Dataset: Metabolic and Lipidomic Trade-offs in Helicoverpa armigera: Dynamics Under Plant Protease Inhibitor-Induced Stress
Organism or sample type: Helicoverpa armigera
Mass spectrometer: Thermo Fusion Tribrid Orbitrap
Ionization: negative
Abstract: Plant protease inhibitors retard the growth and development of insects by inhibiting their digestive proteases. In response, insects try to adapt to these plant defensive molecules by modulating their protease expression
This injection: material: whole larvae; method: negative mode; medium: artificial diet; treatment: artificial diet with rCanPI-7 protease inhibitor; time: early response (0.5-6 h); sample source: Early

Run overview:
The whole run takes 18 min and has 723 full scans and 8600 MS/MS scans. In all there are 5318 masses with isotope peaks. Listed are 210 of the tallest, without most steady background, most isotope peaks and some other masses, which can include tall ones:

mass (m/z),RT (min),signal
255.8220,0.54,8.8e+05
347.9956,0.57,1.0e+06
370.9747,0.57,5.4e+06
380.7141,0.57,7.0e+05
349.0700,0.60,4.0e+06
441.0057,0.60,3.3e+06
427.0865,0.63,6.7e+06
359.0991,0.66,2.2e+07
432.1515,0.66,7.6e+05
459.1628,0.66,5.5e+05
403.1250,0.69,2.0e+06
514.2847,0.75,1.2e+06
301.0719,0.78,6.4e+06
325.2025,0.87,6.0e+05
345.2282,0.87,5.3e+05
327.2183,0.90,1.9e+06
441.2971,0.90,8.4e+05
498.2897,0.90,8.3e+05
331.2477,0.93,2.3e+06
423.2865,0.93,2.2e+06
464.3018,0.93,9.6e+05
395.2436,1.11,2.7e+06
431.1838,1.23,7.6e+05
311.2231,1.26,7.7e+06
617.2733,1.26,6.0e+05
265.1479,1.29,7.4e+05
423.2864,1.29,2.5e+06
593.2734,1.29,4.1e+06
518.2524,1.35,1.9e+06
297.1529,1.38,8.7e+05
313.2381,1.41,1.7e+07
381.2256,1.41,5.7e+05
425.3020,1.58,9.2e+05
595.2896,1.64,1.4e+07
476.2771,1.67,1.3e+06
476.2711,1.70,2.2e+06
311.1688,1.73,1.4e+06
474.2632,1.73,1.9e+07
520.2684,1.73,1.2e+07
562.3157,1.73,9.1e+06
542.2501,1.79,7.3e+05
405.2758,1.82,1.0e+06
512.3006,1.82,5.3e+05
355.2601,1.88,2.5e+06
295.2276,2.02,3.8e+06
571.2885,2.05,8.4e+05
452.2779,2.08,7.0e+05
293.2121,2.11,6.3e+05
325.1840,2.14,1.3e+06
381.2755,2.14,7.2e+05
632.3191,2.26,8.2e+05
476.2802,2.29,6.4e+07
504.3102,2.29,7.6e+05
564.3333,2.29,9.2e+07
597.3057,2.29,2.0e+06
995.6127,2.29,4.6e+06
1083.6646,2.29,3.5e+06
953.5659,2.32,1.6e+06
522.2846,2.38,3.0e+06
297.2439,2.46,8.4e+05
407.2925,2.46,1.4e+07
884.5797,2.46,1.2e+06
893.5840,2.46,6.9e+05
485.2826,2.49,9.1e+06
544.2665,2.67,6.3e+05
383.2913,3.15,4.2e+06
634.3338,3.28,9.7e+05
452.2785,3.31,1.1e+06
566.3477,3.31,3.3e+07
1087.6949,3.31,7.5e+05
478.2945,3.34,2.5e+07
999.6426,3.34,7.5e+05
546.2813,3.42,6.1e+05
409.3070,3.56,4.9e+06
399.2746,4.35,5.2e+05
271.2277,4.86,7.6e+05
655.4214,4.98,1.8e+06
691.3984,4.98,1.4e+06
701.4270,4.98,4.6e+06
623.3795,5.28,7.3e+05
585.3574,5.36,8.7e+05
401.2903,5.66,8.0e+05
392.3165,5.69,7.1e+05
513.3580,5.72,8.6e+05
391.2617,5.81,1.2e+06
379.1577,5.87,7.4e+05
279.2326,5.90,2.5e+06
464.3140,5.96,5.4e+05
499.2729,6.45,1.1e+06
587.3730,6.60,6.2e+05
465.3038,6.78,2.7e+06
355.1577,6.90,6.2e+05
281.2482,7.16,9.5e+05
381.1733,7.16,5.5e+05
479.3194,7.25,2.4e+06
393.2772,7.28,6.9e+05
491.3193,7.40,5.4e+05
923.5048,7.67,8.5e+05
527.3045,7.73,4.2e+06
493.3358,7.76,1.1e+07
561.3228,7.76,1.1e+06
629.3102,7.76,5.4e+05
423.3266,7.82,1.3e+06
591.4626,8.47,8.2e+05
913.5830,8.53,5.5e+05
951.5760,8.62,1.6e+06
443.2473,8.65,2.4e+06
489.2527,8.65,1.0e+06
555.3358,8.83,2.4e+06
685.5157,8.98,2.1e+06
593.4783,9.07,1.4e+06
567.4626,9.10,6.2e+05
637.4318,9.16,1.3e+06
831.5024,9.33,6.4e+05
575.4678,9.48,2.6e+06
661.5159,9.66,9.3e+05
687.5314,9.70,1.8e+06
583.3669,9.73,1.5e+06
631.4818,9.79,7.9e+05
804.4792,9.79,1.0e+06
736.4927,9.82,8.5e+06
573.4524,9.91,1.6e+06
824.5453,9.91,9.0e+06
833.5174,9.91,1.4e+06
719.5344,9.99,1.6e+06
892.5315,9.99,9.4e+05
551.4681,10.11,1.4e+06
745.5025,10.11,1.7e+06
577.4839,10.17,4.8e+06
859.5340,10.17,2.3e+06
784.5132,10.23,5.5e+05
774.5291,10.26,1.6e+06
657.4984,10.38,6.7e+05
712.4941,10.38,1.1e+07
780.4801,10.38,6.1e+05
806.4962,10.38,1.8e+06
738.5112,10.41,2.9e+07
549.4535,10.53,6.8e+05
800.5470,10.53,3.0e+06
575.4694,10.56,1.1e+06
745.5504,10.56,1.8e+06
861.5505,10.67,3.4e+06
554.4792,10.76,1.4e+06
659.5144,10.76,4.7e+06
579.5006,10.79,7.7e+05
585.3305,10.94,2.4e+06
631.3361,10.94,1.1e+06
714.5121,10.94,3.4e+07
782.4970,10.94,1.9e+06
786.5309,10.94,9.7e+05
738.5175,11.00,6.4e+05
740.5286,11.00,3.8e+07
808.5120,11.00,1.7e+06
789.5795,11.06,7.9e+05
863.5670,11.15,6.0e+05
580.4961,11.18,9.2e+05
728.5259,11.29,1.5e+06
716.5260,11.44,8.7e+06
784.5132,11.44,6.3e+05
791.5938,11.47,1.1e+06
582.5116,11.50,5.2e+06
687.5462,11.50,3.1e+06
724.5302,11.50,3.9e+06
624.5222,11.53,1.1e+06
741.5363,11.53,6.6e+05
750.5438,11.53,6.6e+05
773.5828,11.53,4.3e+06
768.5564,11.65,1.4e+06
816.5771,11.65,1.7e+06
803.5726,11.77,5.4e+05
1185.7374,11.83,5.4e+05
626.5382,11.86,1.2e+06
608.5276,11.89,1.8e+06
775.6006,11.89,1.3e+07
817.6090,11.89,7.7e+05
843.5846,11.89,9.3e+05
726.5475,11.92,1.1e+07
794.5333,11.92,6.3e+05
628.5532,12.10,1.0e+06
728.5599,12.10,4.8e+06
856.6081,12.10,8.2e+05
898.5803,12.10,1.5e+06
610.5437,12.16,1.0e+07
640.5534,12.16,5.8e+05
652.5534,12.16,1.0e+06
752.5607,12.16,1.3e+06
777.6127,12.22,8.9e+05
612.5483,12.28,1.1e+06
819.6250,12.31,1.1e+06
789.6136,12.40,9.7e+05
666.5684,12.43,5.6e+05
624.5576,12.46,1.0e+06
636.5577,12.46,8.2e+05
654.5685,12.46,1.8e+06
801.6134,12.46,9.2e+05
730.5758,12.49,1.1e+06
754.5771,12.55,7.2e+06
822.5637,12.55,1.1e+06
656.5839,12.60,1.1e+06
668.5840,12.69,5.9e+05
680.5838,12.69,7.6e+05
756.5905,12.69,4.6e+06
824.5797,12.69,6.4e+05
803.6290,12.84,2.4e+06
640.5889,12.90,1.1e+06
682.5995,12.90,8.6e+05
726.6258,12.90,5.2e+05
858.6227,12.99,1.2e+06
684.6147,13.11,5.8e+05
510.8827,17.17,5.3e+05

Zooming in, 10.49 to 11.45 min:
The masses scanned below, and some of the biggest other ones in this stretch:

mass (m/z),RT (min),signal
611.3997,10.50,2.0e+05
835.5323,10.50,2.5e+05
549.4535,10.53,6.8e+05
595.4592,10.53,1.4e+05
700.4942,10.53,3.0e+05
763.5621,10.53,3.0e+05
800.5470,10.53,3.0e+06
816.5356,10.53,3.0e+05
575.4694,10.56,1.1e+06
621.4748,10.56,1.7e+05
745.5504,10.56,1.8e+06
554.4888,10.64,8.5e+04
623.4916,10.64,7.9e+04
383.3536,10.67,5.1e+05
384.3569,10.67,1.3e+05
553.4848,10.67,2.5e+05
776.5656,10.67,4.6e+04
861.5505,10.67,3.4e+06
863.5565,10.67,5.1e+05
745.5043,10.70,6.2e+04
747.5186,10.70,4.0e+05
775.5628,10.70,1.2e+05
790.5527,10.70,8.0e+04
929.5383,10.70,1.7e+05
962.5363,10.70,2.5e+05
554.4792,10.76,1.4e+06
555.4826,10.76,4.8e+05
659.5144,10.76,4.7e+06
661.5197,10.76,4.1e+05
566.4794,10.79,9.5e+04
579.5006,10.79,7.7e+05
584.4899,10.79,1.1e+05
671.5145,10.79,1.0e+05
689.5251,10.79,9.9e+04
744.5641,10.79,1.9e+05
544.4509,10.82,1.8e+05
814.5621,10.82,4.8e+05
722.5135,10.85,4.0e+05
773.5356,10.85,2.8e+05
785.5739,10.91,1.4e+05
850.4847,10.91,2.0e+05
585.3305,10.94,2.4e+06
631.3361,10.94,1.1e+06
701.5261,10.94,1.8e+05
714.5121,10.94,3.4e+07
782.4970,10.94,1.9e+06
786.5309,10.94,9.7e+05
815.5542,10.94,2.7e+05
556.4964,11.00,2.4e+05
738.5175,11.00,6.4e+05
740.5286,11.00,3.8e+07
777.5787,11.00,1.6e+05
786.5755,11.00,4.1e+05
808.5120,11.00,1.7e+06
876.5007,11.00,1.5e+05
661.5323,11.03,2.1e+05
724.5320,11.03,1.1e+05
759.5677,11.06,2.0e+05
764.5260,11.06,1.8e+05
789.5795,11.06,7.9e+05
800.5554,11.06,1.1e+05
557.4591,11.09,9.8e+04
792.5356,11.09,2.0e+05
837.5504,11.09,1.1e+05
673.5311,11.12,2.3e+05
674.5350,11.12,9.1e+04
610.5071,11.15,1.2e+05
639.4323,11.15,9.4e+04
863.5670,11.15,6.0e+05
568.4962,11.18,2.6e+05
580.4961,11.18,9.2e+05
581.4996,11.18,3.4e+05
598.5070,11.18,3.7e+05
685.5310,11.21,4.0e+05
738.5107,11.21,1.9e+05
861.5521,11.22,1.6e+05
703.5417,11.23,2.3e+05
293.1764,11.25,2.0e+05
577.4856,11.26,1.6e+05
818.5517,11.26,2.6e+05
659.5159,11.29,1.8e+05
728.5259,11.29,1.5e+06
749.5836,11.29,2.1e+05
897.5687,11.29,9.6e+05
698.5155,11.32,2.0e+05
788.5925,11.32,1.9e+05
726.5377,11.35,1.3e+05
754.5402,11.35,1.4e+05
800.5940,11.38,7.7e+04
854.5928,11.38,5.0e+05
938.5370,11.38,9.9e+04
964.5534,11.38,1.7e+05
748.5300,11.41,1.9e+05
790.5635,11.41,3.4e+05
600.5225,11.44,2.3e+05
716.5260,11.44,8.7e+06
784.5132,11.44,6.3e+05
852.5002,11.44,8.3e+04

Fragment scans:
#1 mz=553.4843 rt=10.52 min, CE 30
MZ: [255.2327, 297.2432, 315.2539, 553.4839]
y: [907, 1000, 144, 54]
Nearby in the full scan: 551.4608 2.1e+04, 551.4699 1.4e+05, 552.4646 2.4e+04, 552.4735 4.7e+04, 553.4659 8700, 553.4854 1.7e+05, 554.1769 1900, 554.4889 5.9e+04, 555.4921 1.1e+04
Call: Ion formula C34H65O5-; adduct and structure open. Class: Fatty Acyls.
Peaks: 553.4839 C34H65O5- precursor | 315.2539 C18H35O4- | 297.2432 C18H33O3- | 255.2327 C16H31O2-

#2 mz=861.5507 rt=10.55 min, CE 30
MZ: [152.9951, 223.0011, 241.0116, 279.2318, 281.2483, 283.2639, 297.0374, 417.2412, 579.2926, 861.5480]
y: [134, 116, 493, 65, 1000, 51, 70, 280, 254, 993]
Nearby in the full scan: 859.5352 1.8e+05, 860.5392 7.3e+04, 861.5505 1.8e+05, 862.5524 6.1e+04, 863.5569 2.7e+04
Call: [M-H]- of PI 18:1_18:1, C45H83O13P (rule-based lipid annotation). Chain lengths come from the fragments; sn-positions and double-bond positions are open.
Peaks: 861.5480 C45H82O13P- precursor | 579.2926 C27H48O11P- | 297.0374 C9H14O9P- | 283.2639 C18H35O2- | 281.2483 C18H33O2- | 279.2318 C18H31O2- | 241.0116 C6H10O8P- | 223.0011 C6H8O7P- | 152.9951 C3H6O5P-

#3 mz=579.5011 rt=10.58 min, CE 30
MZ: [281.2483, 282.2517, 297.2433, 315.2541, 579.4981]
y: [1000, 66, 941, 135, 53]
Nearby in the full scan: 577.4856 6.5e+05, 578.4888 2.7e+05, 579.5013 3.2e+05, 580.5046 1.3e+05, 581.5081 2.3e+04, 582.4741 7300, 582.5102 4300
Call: Ion formula C36H67O5-; adduct and structure open.
Peaks: 579.4981 C36H67O5- precursor | 315.2541 C18H35O4- | 297.2433 C18H33O3- | 281.2483 C18H33O2-

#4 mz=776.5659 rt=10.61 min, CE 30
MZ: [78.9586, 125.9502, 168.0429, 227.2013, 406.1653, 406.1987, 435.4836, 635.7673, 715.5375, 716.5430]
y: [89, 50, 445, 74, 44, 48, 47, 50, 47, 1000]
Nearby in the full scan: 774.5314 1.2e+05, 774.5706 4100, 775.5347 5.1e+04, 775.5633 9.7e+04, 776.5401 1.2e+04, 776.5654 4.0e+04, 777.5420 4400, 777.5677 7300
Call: Probably SM 35:2;O3, C40H79N2O7P, as [M+HCOO]-. The selected precursor is its M+1 isotope peak.

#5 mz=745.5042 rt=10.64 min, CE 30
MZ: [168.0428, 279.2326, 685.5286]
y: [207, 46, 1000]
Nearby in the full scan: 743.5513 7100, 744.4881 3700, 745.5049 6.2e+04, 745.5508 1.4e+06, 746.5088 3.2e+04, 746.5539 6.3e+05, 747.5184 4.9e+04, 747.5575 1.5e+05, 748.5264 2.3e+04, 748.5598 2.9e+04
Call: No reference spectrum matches. Tentative formulas, best first: C40H74O10P-, score 0.67. Top candidate: [M-H]- of C40H75O10P. The spectrum may be mixed.

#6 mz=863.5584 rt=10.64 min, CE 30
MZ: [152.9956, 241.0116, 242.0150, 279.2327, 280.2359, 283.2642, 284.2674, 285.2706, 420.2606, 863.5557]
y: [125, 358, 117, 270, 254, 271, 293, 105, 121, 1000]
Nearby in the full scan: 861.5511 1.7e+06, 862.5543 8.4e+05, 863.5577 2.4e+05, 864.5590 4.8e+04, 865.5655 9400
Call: Probably PI 36:2, C45H83O13P, as [M-H]-. The selected precursor is its M+2 isotope peak.

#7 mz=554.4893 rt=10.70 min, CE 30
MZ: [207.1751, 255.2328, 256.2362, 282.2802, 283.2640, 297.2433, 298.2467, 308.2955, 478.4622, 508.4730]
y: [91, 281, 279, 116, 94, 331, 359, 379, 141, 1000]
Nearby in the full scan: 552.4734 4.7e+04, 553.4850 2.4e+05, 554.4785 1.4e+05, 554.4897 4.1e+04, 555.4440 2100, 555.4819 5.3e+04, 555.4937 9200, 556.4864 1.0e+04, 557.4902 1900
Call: Ion formula C34H65O5-; adduct and structure open. The selected precursor is its M+1 isotope peak. The spectrum may be mixed.

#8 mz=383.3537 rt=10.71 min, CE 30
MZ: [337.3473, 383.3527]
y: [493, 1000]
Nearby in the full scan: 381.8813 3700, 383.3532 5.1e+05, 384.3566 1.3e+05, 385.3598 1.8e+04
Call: Ion formula C24H47O3-; adduct and structure open. Class: Fatty Acyls.
Peaks: 383.3527 C24H47O3- precursor | 337.3473 C23H45O- (CH2O2 lost)

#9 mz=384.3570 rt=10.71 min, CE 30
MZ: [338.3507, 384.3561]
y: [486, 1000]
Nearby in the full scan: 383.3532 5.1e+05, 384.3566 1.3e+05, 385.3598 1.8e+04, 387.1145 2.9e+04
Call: Ion formula C24H47O3-; adduct and structure open. The selected precursor is its M+1 isotope peak.

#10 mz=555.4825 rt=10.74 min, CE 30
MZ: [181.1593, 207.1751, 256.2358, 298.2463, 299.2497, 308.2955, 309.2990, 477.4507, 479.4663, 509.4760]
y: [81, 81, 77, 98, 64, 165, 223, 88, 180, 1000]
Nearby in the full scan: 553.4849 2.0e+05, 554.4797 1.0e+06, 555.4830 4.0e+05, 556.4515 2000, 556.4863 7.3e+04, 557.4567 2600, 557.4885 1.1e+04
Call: Ion formula C33H64NO5-; adduct and structure open. The selected precursor is its M+1 isotope peak.

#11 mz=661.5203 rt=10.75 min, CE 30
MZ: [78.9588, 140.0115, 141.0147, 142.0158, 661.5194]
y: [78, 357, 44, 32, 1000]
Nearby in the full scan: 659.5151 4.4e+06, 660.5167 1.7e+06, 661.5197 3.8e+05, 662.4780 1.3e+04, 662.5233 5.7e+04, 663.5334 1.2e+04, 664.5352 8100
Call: Probably PE-Cer 34:1;O2, C36H73N2O6P, as [M-H]-. The selected precursor is its M+2 isotope peak.

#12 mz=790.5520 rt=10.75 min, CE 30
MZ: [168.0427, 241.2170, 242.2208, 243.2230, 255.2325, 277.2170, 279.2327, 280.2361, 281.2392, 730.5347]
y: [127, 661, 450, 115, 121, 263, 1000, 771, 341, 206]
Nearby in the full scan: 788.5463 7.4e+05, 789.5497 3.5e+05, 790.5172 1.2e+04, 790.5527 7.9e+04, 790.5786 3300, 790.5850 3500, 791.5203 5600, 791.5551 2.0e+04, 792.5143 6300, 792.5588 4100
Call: Tentative composition C42H79NO10P-.

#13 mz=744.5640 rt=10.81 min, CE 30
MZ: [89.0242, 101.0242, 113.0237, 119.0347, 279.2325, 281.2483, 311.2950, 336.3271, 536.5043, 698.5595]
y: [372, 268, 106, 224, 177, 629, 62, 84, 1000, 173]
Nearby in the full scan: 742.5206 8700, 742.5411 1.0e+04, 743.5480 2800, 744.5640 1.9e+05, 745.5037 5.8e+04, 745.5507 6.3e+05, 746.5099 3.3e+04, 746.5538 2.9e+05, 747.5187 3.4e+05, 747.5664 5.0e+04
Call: Ion formula C41H78NO10-; adduct and structure open. Class: Sphingolipids.
Peaks: 698.5595 C40H76NO8- (CH2O2 lost) | 536.5043 C34H66NO3- | 336.3271 C22H42NO- | 311.2950 C20H39O2- | 281.2483 C18H33O2- | 279.2325 C18H31O2- | 119.0347 C4H7O4- | 113.0237 C5H5O3- | 101.0242 C4H5O3- | 89.0242 C3H5O3-

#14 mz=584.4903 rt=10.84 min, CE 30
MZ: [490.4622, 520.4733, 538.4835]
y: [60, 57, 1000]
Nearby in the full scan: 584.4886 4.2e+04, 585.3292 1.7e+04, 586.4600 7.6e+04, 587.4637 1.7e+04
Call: Ion formula C34H66NO6-; adduct and structure open.
Peaks: 538.4835 C33H64NO4- (CH2O2 lost) | 520.4733 C33H62NO3- (CH2O2 + H2O lost) | 490.4622 C32H60NO2- (C2H6O4 lost)

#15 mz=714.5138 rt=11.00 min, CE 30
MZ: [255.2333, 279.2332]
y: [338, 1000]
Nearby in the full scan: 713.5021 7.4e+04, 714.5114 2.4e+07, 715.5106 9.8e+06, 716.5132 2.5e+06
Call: Likely formula C39H74NO8P ([M-H]-, ion C39H73NO8P-).
Peaks: 279.2332 C18H31O2- | 255.2333 C16H31O2-

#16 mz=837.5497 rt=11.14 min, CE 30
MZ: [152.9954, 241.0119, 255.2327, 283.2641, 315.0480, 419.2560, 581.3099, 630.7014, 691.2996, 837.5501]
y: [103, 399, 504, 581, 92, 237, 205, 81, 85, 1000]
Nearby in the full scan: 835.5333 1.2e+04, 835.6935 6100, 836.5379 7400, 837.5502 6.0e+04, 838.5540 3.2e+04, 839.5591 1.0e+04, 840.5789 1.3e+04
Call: Fragments are those of a phosphatidylinositol. Mass fits PI 16:0_18:0, C43H83O13P, as [M-H]-.
Peaks: 837.5501 C43H82O13P- precursor | 581.3099 C27H50O11P- | 419.2560 C21H40O6P- | 315.0480 C9H16O10P- | 283.2641 C18H35O2- | 255.2327 C16H31O2- | 241.0119 C6H10O8P- | 152.9954 C3H6O5P-

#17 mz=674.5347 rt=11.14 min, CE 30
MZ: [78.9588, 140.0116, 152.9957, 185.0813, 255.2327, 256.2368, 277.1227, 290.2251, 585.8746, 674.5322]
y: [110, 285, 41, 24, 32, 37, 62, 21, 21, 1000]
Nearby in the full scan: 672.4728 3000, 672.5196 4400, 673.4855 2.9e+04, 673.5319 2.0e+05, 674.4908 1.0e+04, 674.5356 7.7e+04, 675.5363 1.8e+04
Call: A weak lead: PE-Cer 35:1;O2, C37H75N2O6P, [M-H]-. The selected precursor is its M+1 isotope peak.

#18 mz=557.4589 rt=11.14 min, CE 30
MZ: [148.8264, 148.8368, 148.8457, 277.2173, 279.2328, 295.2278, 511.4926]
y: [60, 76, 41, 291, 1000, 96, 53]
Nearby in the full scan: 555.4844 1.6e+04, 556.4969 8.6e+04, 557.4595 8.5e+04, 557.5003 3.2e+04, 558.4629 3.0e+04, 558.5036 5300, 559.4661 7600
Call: Tentative composition C36H61O4-. This ion alone may not settle the call.
Peaks: 295.2278 C18H31O3- | 279.2328 C18H31O2- | 277.2173 C18H29O2-

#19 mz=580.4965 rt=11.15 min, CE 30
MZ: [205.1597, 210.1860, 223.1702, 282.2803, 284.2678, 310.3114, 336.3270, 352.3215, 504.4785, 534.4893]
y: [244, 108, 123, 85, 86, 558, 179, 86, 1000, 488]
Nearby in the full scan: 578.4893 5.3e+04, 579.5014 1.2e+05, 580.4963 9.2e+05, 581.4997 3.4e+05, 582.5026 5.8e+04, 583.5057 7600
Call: Tentative composition C35H66NO5-. Class: Fatty Acyls.
Peaks: 534.4893 C34H64NO3- (CH2O2 lost) | 504.4785 C33H62NO2- (C2H4O3 lost) | 352.3215 C22H42NO2- | 336.3270 C22H42NO- | 310.3114 C20H40NO- | 282.2803 C18H36NO- | 223.1702 C14H23O2- | 210.1860 C13H24NO- | 205.1597 C14H21O-

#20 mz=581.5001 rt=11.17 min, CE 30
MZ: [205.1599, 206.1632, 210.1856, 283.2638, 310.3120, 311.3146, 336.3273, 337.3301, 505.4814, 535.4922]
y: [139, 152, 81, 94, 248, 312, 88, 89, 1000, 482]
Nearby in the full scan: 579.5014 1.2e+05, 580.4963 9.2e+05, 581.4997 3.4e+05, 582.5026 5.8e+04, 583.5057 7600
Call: Tentative composition C35H66NO5-. The selected precursor is its M+1 isotope peak.

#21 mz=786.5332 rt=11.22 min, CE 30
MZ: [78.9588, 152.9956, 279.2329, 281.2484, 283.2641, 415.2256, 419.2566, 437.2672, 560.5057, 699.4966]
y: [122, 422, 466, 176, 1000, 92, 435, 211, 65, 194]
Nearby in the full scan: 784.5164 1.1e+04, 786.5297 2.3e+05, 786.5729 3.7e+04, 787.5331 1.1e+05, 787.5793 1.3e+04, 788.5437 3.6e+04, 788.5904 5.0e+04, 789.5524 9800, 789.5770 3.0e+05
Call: Level 3: PS 36:2 | C42H78NO10P | [M-H]-. Only the total of carbons and double bonds is known.
Peaks: 699.4966 C39H72O8P- (C3H5NO2 lost) | 560.5057 C36H66NO3- | 437.2672 C21H42O7P- | 283.2641 C18H35O2- | 281.2484 C18H33O2- | 279.2329 C18H31O2- | 152.9956 C3H6O5P- | 78.9588 O3P-

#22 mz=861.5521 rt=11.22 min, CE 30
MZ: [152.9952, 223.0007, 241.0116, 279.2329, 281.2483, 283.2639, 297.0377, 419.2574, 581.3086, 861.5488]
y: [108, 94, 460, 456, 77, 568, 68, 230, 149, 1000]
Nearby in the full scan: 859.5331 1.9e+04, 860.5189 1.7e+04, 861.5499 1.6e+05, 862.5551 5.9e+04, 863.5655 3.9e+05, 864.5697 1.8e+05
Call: PI 18:0_18:2, C45H83O13P, [M-H]-; phosphatidylinositol by its class-specific fragments.
Peaks: 861.5488 C45H82O13P- precursor | 581.3086 C27H50O11P- | 297.0377 C9H14O9P- | 283.2639 C18H35O2- | 281.2483 C18H33O2- | 279.2329 C18H31O2- | 241.0116 C6H10O8P- | 223.0007 C6H8O7P- | 152.9952 C3H6O5P-

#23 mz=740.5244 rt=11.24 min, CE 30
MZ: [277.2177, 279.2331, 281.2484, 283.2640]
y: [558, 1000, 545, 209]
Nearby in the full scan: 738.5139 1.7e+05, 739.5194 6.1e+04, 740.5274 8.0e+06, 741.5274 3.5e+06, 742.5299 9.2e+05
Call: phosphatidylethanolamine; PE 36:3; C41H76NO8P; [M-H]-.
Peaks: 283.2640 C18H35O2- | 281.2484 C18H33O2- | 279.2331 C18H31O2- | 277.2177 C18H29O2-

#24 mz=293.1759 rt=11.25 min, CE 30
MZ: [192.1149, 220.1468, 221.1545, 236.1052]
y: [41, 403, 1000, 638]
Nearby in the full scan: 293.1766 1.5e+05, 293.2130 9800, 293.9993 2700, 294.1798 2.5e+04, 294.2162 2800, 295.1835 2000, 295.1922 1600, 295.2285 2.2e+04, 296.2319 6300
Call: Precursor ion composition C17H25O4-; no structure assigned.
Peaks: 236.1052 C13H16O4-• | 221.1545 C14H21O2- (C3H4O2 lost) | 220.1468 C14H20O2-•

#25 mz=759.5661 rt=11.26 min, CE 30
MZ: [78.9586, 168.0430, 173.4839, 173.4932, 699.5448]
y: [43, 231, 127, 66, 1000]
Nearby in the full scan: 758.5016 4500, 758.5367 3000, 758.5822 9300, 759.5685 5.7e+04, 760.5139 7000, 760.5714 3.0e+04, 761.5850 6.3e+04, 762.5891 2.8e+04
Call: Probably SM 35:2;O2, C40H79N2O6P, as [M+HCOO]-.
Peaks: 699.5448 C39H76N2O6P- (C2H4O2 lost) | 168.0430 C4H11NO4P- | 78.9586 O3P-

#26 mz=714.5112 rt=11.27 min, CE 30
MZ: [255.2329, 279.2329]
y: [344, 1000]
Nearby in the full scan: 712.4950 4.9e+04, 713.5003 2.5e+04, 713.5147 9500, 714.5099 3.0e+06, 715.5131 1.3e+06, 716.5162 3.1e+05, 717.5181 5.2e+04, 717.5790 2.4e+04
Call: [M-H]- of PE 16:0_18:2, C39H74NO8P (rule-based lipid annotation). Double-bond positions are not determined.
Peaks: 279.2329 C18H31O2- | 255.2329 C16H31O2-

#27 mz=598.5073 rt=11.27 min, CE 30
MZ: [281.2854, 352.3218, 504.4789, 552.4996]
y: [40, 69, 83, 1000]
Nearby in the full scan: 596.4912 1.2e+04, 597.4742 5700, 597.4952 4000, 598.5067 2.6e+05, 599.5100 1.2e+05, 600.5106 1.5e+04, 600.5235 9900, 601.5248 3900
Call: Ion formula C35H68NO6-; adduct and structure open.
Peaks: 552.4996 C34H66NO4- (CH2O2 lost) | 504.4789 C33H62NO2- (C2H6O4 lost) | 352.3218 C22H42NO2- | 281.2854 C19H37O-

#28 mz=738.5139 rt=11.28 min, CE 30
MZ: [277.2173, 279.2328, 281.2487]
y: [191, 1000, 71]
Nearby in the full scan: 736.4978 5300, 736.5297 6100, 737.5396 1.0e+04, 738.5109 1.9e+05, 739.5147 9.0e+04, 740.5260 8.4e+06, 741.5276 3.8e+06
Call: Likely formula C41H74NO8P ([M-H]-, ion C41H73NO8P-).
Peaks: 281.2487 C18H33O2- | 279.2328 C18H31O2- | 277.2173 C18H29O2-

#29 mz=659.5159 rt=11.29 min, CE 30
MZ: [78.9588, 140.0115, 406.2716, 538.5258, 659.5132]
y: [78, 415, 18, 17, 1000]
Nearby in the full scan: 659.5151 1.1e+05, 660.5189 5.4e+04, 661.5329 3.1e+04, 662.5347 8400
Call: Likely formula C36H73N2O6P ([M-H]-, ion C36H72N2O6P-). Class: Organic phosphoric acids and derivatives.
Peaks: 659.5132 C36H72N2O6P- precursor | 406.2716 C20H41NO5P- | 140.0115 C2H7NO4P- | 78.9588 O3P-

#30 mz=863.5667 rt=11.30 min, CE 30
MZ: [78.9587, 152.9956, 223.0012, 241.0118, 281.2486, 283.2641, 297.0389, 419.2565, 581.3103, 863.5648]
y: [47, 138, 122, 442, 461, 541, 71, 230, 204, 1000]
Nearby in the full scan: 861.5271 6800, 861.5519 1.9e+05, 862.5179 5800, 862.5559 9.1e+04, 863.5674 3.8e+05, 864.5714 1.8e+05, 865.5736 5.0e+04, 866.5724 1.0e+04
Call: Fragments are those of a phosphatidylinositol. Mass fits PI 18:0_18:1, C45H85O13P, as [M-H]-.
Peaks: 863.5648 C45H84O13P- precursor | 581.3103 C27H50O11P- | 283.2641 C18H35O2- | 281.2486 C18H33O2- | 241.0118 C6H10O8P- | 223.0012 C6H8O7P- | 152.9956 C3H6O5P- | 78.9587 O3P-

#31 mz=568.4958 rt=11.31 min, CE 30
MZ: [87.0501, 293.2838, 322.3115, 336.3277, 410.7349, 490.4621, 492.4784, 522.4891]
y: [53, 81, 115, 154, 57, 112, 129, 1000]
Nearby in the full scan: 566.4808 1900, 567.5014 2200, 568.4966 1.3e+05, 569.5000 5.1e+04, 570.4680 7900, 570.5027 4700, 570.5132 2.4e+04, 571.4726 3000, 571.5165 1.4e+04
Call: Ion formula C34H66NO5-; adduct and structure open. Class: Sphingolipids.
Peaks: 522.4891 C33H64NO3- (CH2O2 lost) | 492.4784 C32H62NO2- (C2H4O3 lost) | 490.4621 C32H60NO2- (C2H6O3 lost) | 336.3277 C22H42NO- | 322.3115 C21H40NO- | 293.2838 C20H37O-

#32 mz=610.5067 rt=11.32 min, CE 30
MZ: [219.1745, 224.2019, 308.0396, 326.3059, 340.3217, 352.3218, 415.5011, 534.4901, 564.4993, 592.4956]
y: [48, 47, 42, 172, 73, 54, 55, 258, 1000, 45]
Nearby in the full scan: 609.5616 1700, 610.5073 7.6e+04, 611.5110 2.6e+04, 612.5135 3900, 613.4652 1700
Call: Ion formula C36H68NO6-; adduct and structure open.
Peaks: 592.4956 C36H66NO5- (H2O lost) | 564.4993 C35H66NO4- (CH2O2 lost) | 534.4901 C34H64NO3- (C2H4O3 lost) | 352.3218 C22H42NO2- | 340.3217 C21H42NO2- | 326.3059 C20H40NO2- | 224.2019 C14H26NO- | 219.1745 C15H23O-

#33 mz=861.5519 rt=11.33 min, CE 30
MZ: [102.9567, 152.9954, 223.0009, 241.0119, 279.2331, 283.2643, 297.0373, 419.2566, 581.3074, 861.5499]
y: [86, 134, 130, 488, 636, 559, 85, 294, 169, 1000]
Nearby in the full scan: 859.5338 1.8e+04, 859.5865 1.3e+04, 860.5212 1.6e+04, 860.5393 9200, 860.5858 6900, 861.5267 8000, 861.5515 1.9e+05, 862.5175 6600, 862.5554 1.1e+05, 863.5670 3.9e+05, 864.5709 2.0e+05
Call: The fragments point to phosphatidylinositol: PI 18:0_18:2, C45H83O13P, [M-H]-.
Peaks: 861.5499 C45H82O13P- precursor | 581.3074 C27H50O11P- | 297.0373 C9H14O9P- | 283.2643 C18H35O2- | 279.2331 C18H31O2- | 241.0119 C6H10O8P- | 223.0009 C6H8O7P- | 152.9954 C3H6O5P-

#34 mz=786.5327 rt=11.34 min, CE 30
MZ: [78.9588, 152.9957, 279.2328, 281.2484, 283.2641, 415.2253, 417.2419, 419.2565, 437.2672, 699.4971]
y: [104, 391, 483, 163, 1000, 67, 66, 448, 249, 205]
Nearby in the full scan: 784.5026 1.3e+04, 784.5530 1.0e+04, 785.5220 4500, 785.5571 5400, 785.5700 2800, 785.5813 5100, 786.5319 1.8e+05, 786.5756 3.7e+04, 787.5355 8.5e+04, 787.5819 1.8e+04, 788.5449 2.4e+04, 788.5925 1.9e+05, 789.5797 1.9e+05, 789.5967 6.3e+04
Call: Comes out with scan 23, and together they fit one molecule, C41H76NO8P, as [M-H]- there and [M+HCOO]- here. Without that clue: Fragments are those of a phosphatidylserine. Mass fits PS 36:2, C42H78NO10P, as [M-H]-.
Peaks: 699.4971 C39H72O8P- (C3H5NO2 lost) | 437.2672 C21H42O7P- | 283.2641 C18H35O2- | 281.2484 C18H33O2- | 279.2328 C18H31O2- | 152.9957 C3H6O5P- | 78.9588 O3P-

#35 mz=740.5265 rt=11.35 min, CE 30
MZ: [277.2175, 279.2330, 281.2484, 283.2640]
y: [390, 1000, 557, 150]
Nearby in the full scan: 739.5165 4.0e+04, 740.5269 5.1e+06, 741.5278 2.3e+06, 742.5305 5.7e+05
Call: phosphatidylethanolamine; PE 18:1_18:2; C41H76NO8P; [M-H]-.
Peaks: 283.2640 C18H35O2- | 281.2484 C18H33O2- | 279.2330 C18H31O2- | 277.2175 C18H29O2-

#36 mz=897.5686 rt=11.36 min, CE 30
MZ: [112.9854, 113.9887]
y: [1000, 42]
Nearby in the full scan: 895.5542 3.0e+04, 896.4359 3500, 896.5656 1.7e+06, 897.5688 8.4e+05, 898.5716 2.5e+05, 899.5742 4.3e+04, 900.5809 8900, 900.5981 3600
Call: Tentative composition C45H86O15P-. This ion alone may not settle the call. Much of the strong signal is not assigned to this ion.

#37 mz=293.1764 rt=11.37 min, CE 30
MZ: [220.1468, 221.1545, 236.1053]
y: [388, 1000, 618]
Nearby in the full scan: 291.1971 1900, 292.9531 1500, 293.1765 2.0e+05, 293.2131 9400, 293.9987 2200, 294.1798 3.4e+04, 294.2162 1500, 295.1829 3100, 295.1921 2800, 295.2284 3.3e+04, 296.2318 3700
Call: Formula only (level 4): ion C17H25O4-; adduct uncertain.
Peaks: 236.1053 C13H16O4-• | 221.1545 C14H21O2- (C3H4O2 lost) | 220.1468 C14H20O2-•

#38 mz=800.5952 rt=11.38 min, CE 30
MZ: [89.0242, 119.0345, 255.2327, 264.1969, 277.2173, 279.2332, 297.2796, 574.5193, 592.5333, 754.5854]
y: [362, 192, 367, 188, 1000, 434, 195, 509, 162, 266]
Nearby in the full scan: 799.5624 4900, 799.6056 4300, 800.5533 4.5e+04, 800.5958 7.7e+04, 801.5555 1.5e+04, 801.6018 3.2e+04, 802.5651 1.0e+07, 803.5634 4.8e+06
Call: Likely formula C43H81NO9 ([M+HCOO]-, ion C44H82NO11-).
Peaks: 754.5854 C43H80NO9- (CH2O2 lost) | 592.5333 C37H70NO4- | 574.5193 C37H68NO3- | 297.2796 C19H37O2- | 279.2332 C18H31O2- | 277.2173 C18H29O2- | 264.1969 C16H26NO2- | 255.2327 C16H31O2- | 119.0345 C4H7O4- | 89.0242 C3H5O3-

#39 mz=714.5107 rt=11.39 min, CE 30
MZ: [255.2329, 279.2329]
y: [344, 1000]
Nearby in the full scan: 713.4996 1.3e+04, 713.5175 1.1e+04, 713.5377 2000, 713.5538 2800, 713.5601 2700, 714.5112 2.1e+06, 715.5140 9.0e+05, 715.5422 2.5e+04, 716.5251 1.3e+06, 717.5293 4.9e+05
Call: phosphatidylethanolamine; PE 16:0_18:2; C39H74NO8P; [M-H]-.
Peaks: 279.2329 C18H31O2- | 255.2329 C16H31O2-

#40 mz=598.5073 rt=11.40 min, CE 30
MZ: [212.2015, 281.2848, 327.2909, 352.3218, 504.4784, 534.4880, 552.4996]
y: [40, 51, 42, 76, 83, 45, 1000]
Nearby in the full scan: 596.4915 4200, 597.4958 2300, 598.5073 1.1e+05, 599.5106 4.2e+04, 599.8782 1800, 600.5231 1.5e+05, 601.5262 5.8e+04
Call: Ion formula C35H68NO6-; adduct and structure open.
Peaks: 552.4996 C34H66NO4- (CH2O2 lost) | 534.4880 C34H64NO3- (CH2O2 + H2O lost) | 504.4784 C33H62NO2- (C2H6O4 lost) | 352.3218 C22H42NO2- | 327.2909 C20H39O3- | 281.2848 C19H37O- | 212.2015 C13H26NO-

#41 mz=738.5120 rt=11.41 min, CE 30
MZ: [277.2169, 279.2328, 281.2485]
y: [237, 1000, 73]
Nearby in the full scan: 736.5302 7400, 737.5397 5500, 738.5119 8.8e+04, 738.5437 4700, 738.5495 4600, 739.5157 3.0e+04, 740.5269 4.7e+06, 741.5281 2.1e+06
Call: [M-H]- of PE 18:2_18:2, C41H74NO8P (rule-based lipid annotation).
Peaks: 281.2485 C18H33O2- | 279.2328 C18H31O2- | 277.2169 C18H29O2-

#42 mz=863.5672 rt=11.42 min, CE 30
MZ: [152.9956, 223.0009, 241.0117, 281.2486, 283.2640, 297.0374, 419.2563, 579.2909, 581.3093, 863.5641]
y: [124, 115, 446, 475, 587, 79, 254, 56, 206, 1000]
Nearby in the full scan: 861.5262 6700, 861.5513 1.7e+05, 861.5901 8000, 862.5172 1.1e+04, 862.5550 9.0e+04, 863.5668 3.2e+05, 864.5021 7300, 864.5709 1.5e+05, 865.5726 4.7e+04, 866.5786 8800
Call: Level 3: PI 18:0_18:1 | C45H85O13P | [M-H]-.
Peaks: 863.5641 C45H84O13P- precursor | 581.3093 C27H50O11P- | 579.2909 C27H48O11P- | 419.2563 C21H40O6P- | 297.0374 C9H14O9P- | 283.2640 C18H35O2- | 281.2486 C18H33O2- | 241.0117 C6H10O8P- | 223.0009 C6H8O7P- | 152.9956 C3H6O5P-

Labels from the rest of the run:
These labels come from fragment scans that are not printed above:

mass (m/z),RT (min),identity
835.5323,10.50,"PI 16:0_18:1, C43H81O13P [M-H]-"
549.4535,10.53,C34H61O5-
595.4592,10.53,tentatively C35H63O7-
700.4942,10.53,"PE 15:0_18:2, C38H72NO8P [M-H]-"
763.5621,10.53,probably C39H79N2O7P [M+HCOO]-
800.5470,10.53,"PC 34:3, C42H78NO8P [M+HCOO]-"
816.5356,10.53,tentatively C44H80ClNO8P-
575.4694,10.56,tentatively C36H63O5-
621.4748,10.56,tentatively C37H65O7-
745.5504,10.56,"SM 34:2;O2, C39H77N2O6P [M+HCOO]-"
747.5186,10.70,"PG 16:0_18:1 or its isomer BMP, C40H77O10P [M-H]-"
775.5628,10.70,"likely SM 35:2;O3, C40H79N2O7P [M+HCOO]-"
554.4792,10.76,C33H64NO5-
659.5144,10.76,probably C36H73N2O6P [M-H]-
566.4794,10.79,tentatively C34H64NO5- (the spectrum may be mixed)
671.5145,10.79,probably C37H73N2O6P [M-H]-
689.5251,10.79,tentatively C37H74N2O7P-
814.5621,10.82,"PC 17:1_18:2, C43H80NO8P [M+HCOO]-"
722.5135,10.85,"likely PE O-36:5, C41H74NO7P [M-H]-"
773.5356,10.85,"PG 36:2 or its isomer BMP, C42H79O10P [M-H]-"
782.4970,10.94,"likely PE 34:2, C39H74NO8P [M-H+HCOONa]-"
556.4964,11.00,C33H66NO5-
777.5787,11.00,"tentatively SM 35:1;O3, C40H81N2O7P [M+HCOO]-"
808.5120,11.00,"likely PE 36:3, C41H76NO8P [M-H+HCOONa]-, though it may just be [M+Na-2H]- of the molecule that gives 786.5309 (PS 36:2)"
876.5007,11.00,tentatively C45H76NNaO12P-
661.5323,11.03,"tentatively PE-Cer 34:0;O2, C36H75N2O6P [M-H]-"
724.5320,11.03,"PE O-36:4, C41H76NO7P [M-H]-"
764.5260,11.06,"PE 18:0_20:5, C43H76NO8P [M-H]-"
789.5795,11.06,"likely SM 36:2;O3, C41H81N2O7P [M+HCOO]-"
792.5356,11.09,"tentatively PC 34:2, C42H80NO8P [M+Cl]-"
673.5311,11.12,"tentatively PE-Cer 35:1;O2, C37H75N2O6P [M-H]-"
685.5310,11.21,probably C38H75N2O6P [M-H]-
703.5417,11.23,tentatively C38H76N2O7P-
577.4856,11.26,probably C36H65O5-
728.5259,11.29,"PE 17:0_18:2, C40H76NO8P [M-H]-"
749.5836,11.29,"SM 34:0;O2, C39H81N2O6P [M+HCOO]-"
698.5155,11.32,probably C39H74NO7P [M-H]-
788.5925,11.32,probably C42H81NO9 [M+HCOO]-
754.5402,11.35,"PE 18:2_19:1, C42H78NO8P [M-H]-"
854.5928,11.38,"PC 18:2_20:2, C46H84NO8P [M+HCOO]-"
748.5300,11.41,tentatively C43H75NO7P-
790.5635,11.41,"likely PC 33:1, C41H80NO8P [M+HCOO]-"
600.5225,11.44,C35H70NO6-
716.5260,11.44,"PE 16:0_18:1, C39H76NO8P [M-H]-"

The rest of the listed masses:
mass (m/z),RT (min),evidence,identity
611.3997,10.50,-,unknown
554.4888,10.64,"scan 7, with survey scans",probably an isotope peak of 553.4848
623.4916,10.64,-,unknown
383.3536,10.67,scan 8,C24H47O3-
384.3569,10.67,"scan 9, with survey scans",probably an isotope peak of 383.3536
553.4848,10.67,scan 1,C34H65O5-
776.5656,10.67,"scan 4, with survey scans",probably an isotope peak of 775.5628
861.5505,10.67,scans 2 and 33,"PI 18:1_18:1, C45H83O13P [M-H]-"
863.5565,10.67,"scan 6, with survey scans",probably an isotope peak of 861.5505
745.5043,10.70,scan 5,unknown
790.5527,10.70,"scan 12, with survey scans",probably an isotope peak of 788.5460
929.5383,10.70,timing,probably [M-H+HCOONa]- of the molecule that gives 861.5505 (PI 18:1_18:1)
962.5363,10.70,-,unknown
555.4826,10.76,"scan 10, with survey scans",probably an isotope peak of 554.4792
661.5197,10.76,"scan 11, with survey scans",probably an isotope peak of 659.5144
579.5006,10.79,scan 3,C36H67O5-
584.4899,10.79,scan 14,C34H66NO6-
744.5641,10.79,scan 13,C41H78NO10-
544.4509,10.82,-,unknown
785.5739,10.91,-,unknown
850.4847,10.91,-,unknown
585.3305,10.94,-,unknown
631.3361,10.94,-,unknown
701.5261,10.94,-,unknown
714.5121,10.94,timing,probably [M-H]- of the molecule that gives 782.4970 (likely PE 34:2)
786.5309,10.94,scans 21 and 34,"PS 36:2, C42H78NO10P [M-H]-"
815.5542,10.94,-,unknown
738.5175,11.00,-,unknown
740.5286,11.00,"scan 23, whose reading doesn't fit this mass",unknown
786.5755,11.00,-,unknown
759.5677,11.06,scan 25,"likely SM 35:2;O2, C40H79N2O6P [M+HCOO]-"
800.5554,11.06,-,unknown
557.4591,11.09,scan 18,tentatively C36H61O4-
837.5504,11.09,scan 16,"PI 16:0_18:0, C43H83O13P [M-H]-"
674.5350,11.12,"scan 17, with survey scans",probably an isotope peak of 673.5311
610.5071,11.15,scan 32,C36H68NO6-
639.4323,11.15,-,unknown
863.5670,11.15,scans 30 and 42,"PI 18:0_18:1, C45H85O13P [M-H]-"
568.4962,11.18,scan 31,C34H66NO5-
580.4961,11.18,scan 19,tentatively C35H66NO5-
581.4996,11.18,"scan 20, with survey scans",probably an isotope peak of 580.4961
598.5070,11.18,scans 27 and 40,C35H68NO6-
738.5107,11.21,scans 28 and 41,"PE 18:2_18:2, C41H74NO8P [M-H]-"
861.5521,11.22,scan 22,"PI 18:0_18:2, C45H83O13P [M-H]-"
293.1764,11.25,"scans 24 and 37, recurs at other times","C17H25O4- (perhaps background, or a peak's tail)"
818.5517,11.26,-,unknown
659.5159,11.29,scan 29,probably C36H73N2O6P [M-H]-
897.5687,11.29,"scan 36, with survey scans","probably an isotope peak of 896.5653, and not the ion that its scan alone suggests"
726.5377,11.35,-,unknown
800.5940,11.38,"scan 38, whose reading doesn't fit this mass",unknown
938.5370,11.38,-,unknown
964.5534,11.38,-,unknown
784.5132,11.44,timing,probably [M-H+HCOONa]- of the molecule that gives 716.5260 (PE 16:0_18:1)
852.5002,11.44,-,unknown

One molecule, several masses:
- At 10.67 min, 2 masses probably come from one molecule, PI 18:1_18:1 (C45H83O13P): 861.5505 [M-H]- and 929.5383 [M-H+HCOONa]-.
- At 10.94 min, 2 masses probably come from one molecule, likely PE 34:2 (C39H74NO8P): 782.4970 [M-H+HCOONa]- and 714.5121 [M-H]-.
- At 11.44 min, 2 masses probably come from one molecule, PE 16:0_18:1 (C39H76NO8P): 716.5260 [M-H]- and 784.5132 [M-H+HCOONa]-.